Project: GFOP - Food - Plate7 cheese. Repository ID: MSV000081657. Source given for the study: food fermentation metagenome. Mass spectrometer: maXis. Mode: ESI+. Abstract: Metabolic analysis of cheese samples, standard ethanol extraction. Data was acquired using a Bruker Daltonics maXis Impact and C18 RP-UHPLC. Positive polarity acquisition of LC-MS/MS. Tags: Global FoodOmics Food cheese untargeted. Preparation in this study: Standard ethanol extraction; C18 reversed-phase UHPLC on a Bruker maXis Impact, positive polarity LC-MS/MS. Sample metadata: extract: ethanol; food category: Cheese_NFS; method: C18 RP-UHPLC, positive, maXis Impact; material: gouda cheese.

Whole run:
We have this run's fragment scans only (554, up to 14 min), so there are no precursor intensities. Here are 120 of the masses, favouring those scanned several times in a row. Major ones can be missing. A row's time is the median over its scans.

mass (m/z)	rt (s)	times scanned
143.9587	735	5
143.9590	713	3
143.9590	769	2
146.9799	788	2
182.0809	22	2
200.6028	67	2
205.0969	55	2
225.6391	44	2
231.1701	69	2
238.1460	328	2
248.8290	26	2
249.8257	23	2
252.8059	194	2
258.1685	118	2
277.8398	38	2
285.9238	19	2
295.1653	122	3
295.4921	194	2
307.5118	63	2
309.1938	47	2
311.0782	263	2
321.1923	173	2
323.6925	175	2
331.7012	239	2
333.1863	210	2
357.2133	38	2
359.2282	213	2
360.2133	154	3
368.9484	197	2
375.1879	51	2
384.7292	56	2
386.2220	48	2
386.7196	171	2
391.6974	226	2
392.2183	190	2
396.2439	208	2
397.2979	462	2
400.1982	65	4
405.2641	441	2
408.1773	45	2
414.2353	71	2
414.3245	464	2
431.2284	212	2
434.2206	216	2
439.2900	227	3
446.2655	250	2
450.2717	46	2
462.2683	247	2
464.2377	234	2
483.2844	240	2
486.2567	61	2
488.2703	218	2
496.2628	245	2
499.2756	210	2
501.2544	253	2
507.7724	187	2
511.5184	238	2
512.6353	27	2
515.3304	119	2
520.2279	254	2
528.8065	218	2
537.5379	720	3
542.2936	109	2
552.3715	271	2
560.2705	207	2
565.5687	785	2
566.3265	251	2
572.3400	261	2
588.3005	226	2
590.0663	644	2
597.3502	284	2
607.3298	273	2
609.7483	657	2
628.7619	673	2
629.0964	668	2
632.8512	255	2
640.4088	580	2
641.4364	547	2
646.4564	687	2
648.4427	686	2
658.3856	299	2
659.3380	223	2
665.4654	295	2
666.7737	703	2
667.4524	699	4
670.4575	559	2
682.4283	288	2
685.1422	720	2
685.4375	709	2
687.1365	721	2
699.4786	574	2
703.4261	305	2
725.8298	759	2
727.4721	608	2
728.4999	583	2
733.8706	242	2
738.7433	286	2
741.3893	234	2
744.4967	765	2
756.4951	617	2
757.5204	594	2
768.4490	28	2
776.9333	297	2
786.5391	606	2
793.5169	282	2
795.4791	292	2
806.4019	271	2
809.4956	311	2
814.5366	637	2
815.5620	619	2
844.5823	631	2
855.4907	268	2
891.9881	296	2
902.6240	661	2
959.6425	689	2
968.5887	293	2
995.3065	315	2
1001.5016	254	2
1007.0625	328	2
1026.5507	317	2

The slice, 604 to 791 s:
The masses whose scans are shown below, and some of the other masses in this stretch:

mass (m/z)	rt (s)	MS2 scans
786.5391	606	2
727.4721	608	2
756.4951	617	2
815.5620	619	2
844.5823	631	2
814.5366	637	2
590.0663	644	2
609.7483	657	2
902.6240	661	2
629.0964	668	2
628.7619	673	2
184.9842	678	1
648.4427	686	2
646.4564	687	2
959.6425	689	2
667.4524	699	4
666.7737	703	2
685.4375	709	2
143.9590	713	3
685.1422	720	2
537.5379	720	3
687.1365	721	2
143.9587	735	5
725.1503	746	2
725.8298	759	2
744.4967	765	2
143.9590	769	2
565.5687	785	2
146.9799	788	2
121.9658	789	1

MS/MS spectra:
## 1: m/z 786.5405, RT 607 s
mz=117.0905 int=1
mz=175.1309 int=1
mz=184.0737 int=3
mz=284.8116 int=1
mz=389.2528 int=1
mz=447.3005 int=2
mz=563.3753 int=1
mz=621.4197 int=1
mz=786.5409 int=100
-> Tentative composition C46H77NO7P+. A better scan would help confirm this. Estimated probability 0.71.
Fragment ions: 117.0905 C6H13O2+; 184.0737 C5H15NO4P+; 447.3005 C27H44O3P+; 786.5409 precursor

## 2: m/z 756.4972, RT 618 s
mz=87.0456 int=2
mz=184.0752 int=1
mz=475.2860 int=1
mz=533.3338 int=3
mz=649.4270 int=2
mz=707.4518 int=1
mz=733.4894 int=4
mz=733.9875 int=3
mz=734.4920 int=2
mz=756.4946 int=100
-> Tentative composition C44H71NO7P+. A better scan would help confirm this.

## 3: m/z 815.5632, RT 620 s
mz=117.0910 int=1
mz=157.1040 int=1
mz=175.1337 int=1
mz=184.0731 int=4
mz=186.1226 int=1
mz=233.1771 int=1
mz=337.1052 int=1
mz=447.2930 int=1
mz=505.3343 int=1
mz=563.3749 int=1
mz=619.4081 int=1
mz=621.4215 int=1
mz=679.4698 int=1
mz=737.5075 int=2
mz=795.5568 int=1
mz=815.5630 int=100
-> Precursor loses HF to 795.5568. Small ions: 117.0910 C6H13O2+.

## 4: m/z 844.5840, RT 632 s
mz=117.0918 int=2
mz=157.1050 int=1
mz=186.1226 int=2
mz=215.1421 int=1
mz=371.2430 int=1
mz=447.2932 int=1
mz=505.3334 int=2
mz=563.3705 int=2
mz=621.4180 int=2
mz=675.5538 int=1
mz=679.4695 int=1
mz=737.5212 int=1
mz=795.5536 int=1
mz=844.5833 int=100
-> Tentative composition C47H84NNaO8P+.
Fragment ions: 117.0918 C6H13O2+; 215.1421 C15H19O+; 844.5833 precursor

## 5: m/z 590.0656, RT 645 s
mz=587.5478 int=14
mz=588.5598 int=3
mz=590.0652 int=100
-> Reads as inorganic or metal-containing ion. A better scan would help confirm this. Estimated probability 0.65.

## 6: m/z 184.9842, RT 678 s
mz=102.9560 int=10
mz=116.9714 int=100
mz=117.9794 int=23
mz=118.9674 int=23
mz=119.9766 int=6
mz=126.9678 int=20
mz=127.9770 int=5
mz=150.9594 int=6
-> Reads as inorganic or metal-containing ion. Estimated probability 0.80.

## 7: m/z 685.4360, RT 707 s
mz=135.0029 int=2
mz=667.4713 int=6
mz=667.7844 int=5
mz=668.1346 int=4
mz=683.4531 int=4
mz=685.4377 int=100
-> Tentative composition C42H63NaO4P+. Another ion of the same compound would help confirm this.

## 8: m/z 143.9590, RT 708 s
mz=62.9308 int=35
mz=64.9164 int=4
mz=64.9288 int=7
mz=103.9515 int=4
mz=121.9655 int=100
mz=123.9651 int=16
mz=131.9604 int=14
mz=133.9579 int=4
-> Reads as inorganic or metal-containing ion. Estimated probability 0.80.

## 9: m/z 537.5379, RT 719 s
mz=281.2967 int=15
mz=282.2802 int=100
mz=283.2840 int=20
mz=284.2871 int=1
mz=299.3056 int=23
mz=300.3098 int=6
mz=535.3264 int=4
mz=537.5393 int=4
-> Tentatively N-[2-(hexadecanoylamino)ethyl]hexadecanamide, CCCCCCCCCCCCCCCC(=O)NCCNC(=O)CCCCCCCCCCCCCCC or a related isomer (C34H68N2O2, [M+H]+). Estimated probability 0.68. Class: Fatty Acyls.
Fragment ions: 282.2802 C18H36NO+; 299.3056 C18H39N2O+; 537.5393 precursor

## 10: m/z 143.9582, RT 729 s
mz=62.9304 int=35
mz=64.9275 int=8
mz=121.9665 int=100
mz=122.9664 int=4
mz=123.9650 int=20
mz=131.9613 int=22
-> Reads as inorganic or metal-containing ion. Estimated probability 0.80.

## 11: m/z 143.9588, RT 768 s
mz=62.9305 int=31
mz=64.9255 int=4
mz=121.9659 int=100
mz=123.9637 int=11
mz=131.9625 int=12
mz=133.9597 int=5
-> Reads as inorganic or metal-containing ion. Estimated probability 0.80.

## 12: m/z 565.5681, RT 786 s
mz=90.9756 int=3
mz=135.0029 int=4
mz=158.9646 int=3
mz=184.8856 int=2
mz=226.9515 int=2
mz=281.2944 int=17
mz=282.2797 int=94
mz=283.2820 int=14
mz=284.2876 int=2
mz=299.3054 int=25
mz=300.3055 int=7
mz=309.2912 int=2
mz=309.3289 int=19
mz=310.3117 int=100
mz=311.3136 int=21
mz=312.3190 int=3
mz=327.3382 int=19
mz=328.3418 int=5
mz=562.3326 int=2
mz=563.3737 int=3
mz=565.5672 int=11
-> Tentatively N-[2-(hexadecanoylamino)ethyl]octadecanamide, CCCCCCCCCCCCCCCCCC(=O)NCCNC(=O)CCCCCCCCCCCCCCC or a related isomer (C36H72N2O2, [M+H]+). Estimated probability 0.58. Class: Fatty Acyls.
Fragment ions: 281.2944 C18H37N2+; 282.2797 C18H36NO+; 299.3054 C18H39N2O+; 310.3117 C20H40NO+; 327.3382 C20H43N2O+; 565.5672 precursor

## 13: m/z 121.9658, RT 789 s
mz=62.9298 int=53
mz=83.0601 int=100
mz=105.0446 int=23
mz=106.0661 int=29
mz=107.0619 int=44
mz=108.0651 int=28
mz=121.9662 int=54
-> Not annotated.

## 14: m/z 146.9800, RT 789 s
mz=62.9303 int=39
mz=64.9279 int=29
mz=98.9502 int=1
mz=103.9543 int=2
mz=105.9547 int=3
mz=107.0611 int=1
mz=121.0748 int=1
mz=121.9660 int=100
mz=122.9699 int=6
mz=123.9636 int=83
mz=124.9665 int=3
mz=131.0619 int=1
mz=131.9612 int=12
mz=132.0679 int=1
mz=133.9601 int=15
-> Reads as inorganic or metal-containing ion. Estimated probability 0.80.

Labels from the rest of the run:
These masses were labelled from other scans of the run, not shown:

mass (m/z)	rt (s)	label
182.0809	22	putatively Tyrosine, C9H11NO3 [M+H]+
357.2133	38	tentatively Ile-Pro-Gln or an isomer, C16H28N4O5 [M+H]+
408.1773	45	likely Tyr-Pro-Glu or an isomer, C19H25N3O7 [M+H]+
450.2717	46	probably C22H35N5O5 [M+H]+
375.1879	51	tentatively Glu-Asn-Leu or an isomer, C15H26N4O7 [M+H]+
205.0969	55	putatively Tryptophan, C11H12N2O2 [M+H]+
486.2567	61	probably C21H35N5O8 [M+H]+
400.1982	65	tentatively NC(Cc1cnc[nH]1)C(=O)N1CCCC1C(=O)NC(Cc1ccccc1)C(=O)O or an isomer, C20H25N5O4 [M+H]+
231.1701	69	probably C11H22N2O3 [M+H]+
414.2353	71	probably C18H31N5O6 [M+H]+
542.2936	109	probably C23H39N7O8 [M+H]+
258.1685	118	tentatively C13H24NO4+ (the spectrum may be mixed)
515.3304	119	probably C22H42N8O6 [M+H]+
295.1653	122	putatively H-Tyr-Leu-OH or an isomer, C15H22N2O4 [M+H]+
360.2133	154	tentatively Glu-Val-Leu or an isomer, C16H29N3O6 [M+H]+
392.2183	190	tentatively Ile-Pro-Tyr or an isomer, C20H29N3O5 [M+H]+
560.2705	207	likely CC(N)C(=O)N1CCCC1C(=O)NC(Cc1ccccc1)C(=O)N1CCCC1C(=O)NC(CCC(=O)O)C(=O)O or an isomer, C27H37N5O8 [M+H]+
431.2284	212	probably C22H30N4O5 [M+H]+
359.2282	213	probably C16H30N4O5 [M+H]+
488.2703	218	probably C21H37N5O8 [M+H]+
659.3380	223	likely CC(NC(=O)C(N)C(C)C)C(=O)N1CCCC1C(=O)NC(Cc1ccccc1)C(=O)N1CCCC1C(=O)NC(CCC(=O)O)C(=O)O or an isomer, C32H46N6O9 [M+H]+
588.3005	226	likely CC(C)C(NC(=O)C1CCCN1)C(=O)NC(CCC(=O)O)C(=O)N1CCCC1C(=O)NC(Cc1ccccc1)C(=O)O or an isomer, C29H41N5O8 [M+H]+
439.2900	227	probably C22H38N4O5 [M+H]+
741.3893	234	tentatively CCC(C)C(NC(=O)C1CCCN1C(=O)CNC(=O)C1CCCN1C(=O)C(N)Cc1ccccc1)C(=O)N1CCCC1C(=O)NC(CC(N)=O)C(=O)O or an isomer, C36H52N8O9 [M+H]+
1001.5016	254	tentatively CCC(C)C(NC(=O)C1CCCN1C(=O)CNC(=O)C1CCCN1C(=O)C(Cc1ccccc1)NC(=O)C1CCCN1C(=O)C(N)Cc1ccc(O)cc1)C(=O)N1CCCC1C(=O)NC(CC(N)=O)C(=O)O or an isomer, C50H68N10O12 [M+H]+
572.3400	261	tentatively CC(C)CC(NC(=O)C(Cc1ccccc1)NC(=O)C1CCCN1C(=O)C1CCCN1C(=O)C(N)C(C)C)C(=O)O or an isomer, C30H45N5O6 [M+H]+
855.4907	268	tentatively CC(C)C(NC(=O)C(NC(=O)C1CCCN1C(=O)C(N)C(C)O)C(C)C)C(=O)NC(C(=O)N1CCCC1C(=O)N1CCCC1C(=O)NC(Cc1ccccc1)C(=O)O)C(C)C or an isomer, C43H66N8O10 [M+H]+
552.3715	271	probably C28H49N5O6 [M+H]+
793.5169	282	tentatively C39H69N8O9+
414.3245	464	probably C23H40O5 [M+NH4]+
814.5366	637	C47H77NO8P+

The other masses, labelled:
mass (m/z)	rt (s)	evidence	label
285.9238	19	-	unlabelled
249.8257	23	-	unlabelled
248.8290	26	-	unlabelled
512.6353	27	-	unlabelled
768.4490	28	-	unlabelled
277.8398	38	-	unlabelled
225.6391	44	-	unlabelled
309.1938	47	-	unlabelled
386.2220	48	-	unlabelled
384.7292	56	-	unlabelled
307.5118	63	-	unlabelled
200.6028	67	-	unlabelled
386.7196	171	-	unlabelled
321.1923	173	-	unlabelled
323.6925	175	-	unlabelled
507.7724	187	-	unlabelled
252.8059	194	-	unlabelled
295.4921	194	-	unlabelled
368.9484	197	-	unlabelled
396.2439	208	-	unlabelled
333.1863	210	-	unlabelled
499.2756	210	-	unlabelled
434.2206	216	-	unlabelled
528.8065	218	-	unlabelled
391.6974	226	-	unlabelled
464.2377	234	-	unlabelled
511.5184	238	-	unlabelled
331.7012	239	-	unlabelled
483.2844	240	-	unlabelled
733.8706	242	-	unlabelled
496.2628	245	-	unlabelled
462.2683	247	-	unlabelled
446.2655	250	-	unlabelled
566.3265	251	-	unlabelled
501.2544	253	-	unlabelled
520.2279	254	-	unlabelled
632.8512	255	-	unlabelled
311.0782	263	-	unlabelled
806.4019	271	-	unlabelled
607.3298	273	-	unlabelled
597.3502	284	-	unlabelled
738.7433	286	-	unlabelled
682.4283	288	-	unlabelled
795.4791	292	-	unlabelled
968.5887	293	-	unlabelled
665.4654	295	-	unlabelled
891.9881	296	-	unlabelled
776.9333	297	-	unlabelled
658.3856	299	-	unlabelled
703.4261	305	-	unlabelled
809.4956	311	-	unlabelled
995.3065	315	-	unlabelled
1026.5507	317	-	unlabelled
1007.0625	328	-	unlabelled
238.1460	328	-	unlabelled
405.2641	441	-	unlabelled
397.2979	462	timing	probably [M+H]+ of the molecule that gives 414.3245 (C23H40O5)
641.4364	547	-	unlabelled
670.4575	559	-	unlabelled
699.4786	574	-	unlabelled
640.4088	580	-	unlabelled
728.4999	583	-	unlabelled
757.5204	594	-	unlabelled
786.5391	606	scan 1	tentatively C46H77NO7P+
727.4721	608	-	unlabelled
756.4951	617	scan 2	tentatively C44H71NO7P+
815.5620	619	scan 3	unlabelled
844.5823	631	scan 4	tentatively C47H84NNaO8P+
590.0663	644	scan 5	probably an inorganic or metal-containing ion
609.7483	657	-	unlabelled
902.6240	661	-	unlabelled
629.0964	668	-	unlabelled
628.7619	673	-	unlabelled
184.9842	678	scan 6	probably an inorganic or metal-containing ion
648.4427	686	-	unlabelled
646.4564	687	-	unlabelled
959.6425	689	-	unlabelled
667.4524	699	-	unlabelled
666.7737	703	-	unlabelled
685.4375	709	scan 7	tentatively C42H63NaO4P+
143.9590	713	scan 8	probably an inorganic or metal-containing ion
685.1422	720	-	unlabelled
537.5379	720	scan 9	tentatively N-[2-(hexadecanoylamino)ethyl]hexadecanamide or an isomer, C34H68N2O2 [M+H]+, usually a lab contaminant
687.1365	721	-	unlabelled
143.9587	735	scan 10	probably an inorganic or metal-containing ion
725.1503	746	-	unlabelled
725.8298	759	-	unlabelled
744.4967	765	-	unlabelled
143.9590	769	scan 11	probably an inorganic or metal-containing ion
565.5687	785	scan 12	tentatively N-[2-(hexadecanoylamino)ethyl]octadecanamide or an isomer, C36H72N2O2 [M+H]+, usually a lab contaminant
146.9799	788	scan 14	probably an inorganic or metal-containing ion
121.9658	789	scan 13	unlabelled

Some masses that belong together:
- At 464 s, 2 masses probably come from one molecule, C23H40O5: 414.3245 [M+NH4]+ and 397.2979 [M+H]+.